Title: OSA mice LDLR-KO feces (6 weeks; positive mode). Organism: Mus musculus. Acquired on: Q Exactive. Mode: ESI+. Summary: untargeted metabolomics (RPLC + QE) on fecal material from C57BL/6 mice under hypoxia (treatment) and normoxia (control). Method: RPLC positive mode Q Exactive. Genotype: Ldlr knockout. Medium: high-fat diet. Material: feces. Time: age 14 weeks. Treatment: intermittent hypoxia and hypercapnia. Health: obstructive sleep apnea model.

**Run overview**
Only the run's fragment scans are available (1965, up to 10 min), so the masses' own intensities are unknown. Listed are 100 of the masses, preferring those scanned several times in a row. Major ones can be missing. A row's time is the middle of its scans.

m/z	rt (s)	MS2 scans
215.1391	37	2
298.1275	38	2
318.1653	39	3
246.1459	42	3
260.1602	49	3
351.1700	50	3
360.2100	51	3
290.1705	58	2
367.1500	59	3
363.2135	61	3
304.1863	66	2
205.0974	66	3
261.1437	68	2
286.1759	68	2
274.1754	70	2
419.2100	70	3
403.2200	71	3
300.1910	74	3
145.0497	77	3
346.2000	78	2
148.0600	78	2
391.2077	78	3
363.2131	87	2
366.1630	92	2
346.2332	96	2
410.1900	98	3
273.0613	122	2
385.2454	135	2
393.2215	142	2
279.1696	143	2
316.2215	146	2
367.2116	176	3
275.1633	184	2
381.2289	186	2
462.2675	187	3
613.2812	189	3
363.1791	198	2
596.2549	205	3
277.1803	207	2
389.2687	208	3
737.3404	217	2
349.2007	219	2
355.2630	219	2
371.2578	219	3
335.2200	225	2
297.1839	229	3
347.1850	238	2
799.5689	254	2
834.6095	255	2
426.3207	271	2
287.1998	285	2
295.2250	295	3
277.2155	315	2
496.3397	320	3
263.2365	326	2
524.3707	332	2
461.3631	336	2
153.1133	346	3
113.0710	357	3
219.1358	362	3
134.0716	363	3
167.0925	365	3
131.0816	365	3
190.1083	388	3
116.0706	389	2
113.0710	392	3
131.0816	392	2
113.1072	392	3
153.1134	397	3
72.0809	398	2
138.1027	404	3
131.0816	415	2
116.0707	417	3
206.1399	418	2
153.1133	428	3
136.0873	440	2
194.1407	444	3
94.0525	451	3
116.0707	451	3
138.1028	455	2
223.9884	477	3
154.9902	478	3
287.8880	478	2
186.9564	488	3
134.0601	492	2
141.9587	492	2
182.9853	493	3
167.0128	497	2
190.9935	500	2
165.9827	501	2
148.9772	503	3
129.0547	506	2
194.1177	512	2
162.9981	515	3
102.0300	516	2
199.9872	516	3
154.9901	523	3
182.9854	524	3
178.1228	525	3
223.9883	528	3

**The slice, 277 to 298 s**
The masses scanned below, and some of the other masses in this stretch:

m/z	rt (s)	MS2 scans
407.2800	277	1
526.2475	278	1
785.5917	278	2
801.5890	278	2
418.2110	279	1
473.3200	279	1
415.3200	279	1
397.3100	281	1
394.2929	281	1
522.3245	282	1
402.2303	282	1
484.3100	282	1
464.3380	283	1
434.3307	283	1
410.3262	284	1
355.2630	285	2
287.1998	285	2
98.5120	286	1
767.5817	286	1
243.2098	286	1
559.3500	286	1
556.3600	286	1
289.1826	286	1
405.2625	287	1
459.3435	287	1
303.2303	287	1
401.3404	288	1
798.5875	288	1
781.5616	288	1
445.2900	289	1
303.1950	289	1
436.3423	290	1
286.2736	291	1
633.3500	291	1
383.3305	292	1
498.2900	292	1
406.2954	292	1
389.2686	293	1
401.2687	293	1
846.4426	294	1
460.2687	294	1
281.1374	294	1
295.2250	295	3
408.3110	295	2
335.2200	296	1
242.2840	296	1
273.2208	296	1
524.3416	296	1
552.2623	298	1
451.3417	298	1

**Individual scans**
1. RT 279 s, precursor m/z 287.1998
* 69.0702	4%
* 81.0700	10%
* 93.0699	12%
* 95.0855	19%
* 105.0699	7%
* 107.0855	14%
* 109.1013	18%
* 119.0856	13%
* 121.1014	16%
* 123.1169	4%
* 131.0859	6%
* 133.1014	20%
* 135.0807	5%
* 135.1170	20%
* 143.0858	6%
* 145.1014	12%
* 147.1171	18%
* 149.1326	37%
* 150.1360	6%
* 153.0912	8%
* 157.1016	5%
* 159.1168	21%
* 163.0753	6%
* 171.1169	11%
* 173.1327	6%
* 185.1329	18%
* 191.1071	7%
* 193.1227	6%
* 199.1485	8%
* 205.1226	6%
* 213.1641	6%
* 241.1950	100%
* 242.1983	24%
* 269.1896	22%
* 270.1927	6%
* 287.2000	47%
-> Ion formula C19H27O2+; adduct and structure open.

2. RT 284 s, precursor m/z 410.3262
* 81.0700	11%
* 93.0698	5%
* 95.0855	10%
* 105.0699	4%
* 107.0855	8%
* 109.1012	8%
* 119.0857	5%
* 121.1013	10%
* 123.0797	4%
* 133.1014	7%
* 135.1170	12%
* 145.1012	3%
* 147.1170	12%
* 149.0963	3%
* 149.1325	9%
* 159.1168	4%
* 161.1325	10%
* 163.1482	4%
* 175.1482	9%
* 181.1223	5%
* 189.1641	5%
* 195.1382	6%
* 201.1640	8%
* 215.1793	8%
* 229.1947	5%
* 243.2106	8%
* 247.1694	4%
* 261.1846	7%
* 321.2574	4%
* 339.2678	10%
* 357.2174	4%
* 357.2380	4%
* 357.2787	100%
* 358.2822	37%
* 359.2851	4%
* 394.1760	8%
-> Fragments: 357.2787 C24H37O2+, 147.1170 C11H15+. [M+NH4]+, C24H40O4, O=C(O)CCC(C)C1CCC2C3CCC4CC(O)CCC4(C)C3CC(O)C12C, Deoxycholic acid [level 2] The spectrum does not separate it from ChenoDeoxyCholic acid (CC(CCC(=O)O)C1CCC2C3C(O)CC4CC(O)CCC4(C)C3CCC12C).

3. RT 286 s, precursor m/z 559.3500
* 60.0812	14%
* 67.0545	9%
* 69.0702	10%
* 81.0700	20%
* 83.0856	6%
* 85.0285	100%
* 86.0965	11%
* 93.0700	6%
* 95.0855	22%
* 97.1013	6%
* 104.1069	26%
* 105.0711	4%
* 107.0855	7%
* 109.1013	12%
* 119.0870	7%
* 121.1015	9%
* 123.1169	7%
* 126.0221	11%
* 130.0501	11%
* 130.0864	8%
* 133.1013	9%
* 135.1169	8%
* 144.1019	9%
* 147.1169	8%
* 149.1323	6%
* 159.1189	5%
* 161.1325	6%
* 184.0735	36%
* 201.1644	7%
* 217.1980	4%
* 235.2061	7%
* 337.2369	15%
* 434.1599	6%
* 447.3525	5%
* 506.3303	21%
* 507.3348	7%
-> Small ions: 104.1069 C5H14NO+, 95.0855 C7H11+, 85.0285 C4H5O2+, 81.0700 C6H9+, 60.0812 C3H10N+. Commonly read as 104.1069 (choline), 85.0285 (the acylcarnitine marker), though other structures fit. Formula: undetermined. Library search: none.

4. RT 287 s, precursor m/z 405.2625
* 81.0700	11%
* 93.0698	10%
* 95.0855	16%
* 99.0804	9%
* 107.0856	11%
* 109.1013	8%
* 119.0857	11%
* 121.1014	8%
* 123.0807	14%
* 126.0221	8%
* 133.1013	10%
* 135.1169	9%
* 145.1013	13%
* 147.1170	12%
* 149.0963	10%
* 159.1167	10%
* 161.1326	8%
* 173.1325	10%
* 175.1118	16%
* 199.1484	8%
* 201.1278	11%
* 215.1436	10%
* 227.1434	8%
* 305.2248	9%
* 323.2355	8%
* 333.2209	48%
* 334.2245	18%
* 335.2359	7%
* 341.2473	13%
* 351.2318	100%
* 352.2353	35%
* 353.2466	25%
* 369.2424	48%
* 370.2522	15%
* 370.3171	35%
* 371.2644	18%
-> Fragments: 351.2318 C24H31O2+, 333.2209 C24H29O+. Likely formula C24H36O5 ([M+H]+, ion C24H37O5+). Class: Steroids and steroid derivatives.
Chance of each structure for C24H36O5 [M+H]+:
  0.07 6,7-diketolithocholic acid, CC(CCC(=O)O)C1CCC2C3C(=O)C(=O)C4CC(O)CCC4(C)C3CCC12C
  0.04 2beta,3beta-Dihydroxy-6-oxo-5alpha-chol-7-en-24-oic acid, CC(CCC(=O)O)C1CCC2C3=CC(=O)C4CC(O)C(O)CC4(C)C3CCC21C
  0.89 not listed

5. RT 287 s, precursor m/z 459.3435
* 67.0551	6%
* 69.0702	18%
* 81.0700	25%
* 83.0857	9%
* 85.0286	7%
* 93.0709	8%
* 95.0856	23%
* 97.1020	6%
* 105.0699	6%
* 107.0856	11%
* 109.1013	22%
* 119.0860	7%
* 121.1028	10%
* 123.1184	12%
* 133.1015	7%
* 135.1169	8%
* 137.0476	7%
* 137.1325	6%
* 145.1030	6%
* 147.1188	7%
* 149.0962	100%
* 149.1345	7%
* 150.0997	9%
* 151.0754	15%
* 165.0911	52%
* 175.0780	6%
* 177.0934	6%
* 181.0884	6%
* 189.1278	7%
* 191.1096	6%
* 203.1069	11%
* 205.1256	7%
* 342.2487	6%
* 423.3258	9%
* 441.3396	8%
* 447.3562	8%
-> Fragment formulas: 165.0911 C10H13O2+, 149.0962 C10H13O+, 109.1013 C8H13+, 95.0856 C7H11+, 81.0700 C6H9+, 69.0702 C5H9+. Ion formula C29H47O4+; adduct and structure open. Class: Prenol lipids.

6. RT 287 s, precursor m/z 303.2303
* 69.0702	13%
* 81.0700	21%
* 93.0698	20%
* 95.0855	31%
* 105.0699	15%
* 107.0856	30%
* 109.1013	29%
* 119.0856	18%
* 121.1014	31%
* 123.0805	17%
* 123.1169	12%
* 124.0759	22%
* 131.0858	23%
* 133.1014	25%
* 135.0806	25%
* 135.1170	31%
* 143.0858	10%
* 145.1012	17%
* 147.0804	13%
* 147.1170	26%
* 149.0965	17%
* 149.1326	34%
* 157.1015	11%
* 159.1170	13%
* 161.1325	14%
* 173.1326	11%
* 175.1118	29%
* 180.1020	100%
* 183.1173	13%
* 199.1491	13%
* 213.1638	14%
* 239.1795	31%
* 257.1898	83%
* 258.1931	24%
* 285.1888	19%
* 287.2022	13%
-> Precursor loses C2H6O to 257.1898. Fragment formulas: 257.1898 C18H25O+, 239.1795 C18H23+, 149.1326 C11H17+, 135.1170 C10H15+, 121.1014 C9H13+, 95.0855 C7H11+. Ion formula probably C20H31O2+.

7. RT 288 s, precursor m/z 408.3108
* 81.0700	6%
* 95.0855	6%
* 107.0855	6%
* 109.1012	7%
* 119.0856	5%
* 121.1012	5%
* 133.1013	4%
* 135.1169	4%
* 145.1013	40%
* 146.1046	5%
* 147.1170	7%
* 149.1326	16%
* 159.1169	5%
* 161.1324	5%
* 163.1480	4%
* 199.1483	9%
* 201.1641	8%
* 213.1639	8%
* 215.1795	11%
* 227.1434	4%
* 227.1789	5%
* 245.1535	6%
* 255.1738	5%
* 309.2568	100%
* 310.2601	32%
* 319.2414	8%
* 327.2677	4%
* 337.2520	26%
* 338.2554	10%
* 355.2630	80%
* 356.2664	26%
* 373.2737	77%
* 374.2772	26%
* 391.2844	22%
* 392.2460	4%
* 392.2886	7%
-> Peaks explained: 355.2630 C24H35O2+, 309.2568 C23H33+. Tentative: 12-Ketolithocholic acid (C24H38O4, [M+NH4]+), CC(CCC(=O)O)C1CCC2C3CCC4CC(O)CCC4(C)C3CC(=O)C12C, or a close isomer.

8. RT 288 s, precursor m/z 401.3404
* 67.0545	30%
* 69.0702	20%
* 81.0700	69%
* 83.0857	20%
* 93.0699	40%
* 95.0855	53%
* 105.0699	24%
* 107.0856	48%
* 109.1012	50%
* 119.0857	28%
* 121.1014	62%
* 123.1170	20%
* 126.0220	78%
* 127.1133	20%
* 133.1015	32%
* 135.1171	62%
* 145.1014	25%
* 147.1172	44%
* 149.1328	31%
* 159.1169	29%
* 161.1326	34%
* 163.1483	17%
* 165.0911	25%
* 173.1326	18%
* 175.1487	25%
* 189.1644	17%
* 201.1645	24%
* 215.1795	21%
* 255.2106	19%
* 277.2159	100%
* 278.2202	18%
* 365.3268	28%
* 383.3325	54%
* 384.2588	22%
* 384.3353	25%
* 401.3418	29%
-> Peaks explained: 277.2159 C18H29O2+, 135.1171 C10H15+, 121.1014 C9H13+, 81.0700 C6H9+. Ion formula C27H45O2+; adduct and structure open.

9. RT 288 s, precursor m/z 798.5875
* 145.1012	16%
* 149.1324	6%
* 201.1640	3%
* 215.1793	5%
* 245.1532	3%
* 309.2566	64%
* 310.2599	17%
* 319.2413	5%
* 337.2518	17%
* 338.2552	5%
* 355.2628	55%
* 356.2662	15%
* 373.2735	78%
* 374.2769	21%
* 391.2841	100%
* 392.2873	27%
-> [2M+NH4]+ of C24H38O4; probably 12-Ketolithocholic acid, CC(CCC(=O)O)C1CCC2C3CCC4CC(O)CCC4(C)C3CC(=O)C12C or a near isomer. Class: Steroids and steroid derivatives. Another ion of the same compound would help confirm this.

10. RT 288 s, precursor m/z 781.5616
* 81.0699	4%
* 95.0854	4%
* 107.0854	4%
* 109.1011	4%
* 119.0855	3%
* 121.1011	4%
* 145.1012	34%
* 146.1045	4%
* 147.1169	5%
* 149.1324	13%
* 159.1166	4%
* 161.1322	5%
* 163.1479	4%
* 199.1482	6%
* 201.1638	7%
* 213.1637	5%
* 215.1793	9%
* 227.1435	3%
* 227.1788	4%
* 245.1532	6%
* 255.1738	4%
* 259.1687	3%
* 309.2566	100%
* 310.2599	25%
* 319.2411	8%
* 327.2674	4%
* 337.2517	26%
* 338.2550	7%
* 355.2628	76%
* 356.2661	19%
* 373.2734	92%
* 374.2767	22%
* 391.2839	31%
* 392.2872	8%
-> Elutes with scan 9, and together they fit one molecule, C24H38O4, as [2M+NH4]+ there and [2M+H]+ here. So this ion is probably C48H77O8+.

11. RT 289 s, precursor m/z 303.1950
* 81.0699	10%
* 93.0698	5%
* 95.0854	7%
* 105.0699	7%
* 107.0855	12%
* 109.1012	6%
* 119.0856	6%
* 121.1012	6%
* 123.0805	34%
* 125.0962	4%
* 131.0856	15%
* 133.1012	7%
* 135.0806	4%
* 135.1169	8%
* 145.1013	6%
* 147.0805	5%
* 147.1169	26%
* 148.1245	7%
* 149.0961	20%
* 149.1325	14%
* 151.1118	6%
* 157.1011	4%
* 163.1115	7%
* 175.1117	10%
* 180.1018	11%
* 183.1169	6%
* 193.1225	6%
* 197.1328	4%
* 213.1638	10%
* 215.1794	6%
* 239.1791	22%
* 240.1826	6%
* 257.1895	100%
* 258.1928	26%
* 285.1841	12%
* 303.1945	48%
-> Peaks explained: 257.1895 C18H25O+, 123.0805 C8H11O+. Likely formula C19H26O3 ([M+H]+, ion C19H27O3+).
Chance of each structure for C19H26O3 [M+H]+:
  0.13 CC12CCCC3(OC1=O)C2CCC12CC(=O)C(CCC13C)C2
  0.11 CC12CCCC3(COC1=O)C1CCC4CC1(CCC23)CC4=O
  0.76 not listed

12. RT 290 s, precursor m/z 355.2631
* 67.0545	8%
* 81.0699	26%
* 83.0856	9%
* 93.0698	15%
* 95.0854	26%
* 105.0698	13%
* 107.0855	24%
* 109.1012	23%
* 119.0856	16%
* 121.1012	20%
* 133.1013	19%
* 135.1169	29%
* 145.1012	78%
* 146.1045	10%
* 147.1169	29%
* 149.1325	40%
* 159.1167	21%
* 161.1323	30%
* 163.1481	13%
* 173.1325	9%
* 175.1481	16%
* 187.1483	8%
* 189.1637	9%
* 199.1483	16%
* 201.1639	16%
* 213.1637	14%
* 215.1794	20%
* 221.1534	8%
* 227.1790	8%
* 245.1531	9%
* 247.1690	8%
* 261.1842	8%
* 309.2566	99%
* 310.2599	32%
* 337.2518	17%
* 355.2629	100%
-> Comes out with scan 9, and the two masses fit one molecule, C24H38O4, as [2M+NH4]+ there and [M+H-2H2O]+ here. So this ion is probably C24H35O2+.

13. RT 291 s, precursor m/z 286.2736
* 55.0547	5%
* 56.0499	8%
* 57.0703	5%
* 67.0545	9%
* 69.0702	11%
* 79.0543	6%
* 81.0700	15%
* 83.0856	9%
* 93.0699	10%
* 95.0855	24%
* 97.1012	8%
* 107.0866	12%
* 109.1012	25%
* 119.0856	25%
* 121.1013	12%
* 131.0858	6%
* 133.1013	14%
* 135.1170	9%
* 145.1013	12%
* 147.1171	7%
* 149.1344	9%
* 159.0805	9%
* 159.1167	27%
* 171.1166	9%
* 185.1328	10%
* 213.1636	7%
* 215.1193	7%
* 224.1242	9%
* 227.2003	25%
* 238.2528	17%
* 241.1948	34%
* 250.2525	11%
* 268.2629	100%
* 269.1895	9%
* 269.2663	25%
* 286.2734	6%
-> Assigned ions: 268.2629 C17H34NO+, 227.2003 C14H27O2+. Likely formula C17H35NO2 ([M+H]+, ion C17H36NO2+).

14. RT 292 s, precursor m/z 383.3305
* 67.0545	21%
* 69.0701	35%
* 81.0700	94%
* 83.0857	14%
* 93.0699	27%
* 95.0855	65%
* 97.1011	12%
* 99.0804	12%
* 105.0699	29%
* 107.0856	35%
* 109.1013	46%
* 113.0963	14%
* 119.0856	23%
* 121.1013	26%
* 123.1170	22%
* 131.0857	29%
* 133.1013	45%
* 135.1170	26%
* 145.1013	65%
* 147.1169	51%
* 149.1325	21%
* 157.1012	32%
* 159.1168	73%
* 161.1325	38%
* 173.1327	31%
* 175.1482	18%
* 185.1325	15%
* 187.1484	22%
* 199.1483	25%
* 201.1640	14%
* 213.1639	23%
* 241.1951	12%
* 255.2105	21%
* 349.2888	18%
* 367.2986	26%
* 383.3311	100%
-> Peaks explained: 159.1168 C12H15+, 147.1169 C11H15+, 145.1013 C11H13+, 109.1013 C8H13+, 95.0855 C7H11+, 81.0700 C6H9+. The ion is best explained as C27H43O+.

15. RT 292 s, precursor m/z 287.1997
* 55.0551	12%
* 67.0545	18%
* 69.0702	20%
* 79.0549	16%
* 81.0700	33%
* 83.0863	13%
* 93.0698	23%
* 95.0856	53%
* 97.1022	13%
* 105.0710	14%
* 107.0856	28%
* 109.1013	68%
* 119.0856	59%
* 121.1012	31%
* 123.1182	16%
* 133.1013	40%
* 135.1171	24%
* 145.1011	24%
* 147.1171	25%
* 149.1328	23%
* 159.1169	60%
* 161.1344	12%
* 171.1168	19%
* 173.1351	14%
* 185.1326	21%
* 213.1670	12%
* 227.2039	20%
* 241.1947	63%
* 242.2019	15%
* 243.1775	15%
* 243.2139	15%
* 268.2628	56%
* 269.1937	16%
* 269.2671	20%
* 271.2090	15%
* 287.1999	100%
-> Assigned product ions: 241.1947 C18H25+, 109.1013 C8H13+. Ion formula C19H27O2+; adduct and structure open.

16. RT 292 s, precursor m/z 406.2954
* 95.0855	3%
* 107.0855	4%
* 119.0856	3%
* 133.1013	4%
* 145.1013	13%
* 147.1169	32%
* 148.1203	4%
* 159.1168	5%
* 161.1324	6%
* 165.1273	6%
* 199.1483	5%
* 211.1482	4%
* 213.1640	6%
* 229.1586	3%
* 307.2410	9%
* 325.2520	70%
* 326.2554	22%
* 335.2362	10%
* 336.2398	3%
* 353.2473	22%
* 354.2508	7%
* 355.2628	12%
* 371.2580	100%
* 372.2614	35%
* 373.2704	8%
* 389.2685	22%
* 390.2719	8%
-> Fragment formulas: 389.2685 C24H37O4+, 371.2580 C24H35O3+, 353.2473 C24H33O2+, 325.2520 C23H33O+, 147.1169 C11H15+, 145.1013 C11H13+. Likely formula C24H36O4 ([M+NH4]+, ion C24H40NO4+).
Chance of each structure for C24H36O4 [M+NH4]+:
  0.45 3,12-Diketocholanic acid, CC(CCC(=O)O)C1CCC2C3CCC4CC(=O)CCC4(C)C3CC(=O)C12C
  0.07 3,7-Diketocholanic acid, CC(CCC(=O)O)C1CCC2C3C(=O)CC4CC(=O)CCC4(C)C3CCC12C
  0.48 not listed

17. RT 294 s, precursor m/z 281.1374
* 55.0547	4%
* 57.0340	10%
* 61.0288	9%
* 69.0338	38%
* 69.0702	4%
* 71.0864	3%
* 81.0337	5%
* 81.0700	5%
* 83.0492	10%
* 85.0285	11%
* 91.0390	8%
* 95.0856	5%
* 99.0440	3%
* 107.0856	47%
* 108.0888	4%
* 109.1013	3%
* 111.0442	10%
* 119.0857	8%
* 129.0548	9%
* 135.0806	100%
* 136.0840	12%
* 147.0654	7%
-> Peaks explained: 135.0806 C9H11O+, 107.0856 C8H11+, 85.0285 C4H5O2+, 69.0338 C4H5O+. Ion formula C15H21O5+; adduct and structure open.
Chance of each structure for C15H22O6 [M+H-H2O]+:
  0.27 Cc1ccc(C2OC(CO)C(O)C(C(O)CO)O2)cc1C
  0.09 Cc1ccc(C2OCC(O)C(C(O)C(O)CO)O2)cc1C
  0.07 Cc1ccc(C2OCC(O)C(C(O)C(O)CO)O2)c(C)c1
  0.57 not listed

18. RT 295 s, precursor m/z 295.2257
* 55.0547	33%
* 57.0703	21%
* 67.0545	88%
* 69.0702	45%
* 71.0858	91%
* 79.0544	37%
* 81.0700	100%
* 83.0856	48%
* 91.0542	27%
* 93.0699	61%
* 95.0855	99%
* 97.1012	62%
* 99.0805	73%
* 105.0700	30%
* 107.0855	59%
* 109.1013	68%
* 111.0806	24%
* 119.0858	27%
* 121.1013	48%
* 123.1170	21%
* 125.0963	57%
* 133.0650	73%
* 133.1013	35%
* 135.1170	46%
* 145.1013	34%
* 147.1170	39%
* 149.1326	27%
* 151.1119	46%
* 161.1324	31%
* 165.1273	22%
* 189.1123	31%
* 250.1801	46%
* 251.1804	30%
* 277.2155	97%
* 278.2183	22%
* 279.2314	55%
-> Fragments: 277.2155 C18H29O2+, 95.0855 C7H11+, 81.0700 C6H9+, 71.0858 C5H11+. Ion formula C18H31O3+; adduct and structure open.

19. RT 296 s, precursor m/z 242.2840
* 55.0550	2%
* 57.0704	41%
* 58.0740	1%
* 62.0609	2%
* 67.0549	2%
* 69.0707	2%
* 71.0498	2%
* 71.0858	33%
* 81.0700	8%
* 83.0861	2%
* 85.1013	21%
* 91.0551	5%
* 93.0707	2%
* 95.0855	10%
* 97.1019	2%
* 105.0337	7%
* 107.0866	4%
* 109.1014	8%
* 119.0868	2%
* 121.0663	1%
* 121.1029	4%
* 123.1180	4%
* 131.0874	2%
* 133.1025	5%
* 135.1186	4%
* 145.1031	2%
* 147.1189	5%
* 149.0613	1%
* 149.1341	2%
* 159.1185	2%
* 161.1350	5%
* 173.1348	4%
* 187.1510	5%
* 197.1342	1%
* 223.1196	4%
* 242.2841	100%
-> Assigned product ions: 85.1013 C6H13+, 83.0861 C6H11+, 71.0858 C5H11+, 69.0707 C5H9+, 57.0704 C4H9+, 55.0550 C4H7+. Ion formula C16H36N+; adduct and structure open.

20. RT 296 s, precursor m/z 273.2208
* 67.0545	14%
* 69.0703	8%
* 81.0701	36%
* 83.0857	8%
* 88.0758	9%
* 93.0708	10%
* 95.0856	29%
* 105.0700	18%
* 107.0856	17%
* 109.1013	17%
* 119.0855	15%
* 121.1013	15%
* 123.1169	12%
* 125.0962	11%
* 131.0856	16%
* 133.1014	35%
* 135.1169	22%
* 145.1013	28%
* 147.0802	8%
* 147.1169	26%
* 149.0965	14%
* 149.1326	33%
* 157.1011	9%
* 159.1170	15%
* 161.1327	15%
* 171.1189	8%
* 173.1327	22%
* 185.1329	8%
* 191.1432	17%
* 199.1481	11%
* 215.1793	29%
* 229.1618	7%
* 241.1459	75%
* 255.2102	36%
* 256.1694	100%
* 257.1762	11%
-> Precursor loses H2O to 255.2102. Small ions: 149.1326 C11H17+, 145.1013 C11H13+, 133.1014 C10H13+, 95.0856 C7H11+, 81.0701 C6H9+. Formula: undetermined. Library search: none.

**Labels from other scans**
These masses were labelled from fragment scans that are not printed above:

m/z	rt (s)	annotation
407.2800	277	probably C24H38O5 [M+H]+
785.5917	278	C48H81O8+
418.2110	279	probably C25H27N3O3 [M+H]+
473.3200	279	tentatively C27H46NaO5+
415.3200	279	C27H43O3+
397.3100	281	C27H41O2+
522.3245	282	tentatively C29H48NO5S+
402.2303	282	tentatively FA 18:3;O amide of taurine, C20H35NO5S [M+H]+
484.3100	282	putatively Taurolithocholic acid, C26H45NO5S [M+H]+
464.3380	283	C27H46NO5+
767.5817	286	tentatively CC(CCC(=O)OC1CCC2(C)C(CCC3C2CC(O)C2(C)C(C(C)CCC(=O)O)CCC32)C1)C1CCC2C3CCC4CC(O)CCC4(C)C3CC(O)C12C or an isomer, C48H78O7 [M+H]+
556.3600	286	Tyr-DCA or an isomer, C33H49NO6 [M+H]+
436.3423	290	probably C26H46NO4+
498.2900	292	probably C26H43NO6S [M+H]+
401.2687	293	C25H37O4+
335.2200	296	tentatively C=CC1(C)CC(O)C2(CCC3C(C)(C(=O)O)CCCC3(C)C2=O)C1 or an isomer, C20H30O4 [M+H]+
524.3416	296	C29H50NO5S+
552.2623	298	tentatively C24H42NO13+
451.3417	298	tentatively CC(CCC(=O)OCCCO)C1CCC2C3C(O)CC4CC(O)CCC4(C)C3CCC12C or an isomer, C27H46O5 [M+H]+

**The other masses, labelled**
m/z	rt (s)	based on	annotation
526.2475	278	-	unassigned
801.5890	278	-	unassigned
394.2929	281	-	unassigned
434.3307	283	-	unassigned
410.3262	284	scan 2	putatively Deoxycholic acid or an isomer, C24H40O4 [M+NH4]+
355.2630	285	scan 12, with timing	probably [M+H-2H2O]+ of the molecule that gives 798.5875 (likely 12-Ketolithocholic acid or an isomer)
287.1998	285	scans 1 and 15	C19H27O2+
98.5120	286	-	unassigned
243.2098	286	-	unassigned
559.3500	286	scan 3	unassigned
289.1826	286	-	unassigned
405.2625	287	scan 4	probably C24H36O5 [M+H]+
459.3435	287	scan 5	C29H47O4+
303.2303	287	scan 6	tentatively C20H31O2+
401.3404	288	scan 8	C27H45O2+
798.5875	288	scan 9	likely 12-Ketolithocholic acid or an isomer, C24H38O4 [2M+NH4]+
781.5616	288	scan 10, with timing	probably [2M+H]+ of the molecule that gives 798.5875 (likely 12-Ketolithocholic acid or an isomer)
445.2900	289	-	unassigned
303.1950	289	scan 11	probably C19H26O3 [M+H]+
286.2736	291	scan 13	probably C17H35NO2 [M+H]+
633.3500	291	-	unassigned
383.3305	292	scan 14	C27H43O+
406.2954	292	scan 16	probably C24H36O4 [M+NH4]+
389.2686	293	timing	probably [M+H]+ of the molecule that gives 406.2954 (C24H36O4)
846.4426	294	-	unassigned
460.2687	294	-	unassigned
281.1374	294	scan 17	C15H21O5+
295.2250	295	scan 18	C18H31O3+
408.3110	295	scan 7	tentatively 12-Ketolithocholic acid or an isomer, C24H38O4 [M+NH4]+
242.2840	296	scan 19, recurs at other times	C16H36N+ (perhaps background, or a peak's tail)
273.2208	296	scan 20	unassigned

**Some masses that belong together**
- At 288 s, 3 masses probably come from one molecule, likely 12-Ketolithocholic acid or an isomer (C24H38O4): 798.5875 [2M+NH4]+, 355.2630 [M+H-2H2O]+ and 781.5616 [2M+H]+.
- At 292 s, 2 masses probably come from one molecule, C24H36O4: 406.2954 [M+NH4]+ and 389.2686 [M+H]+.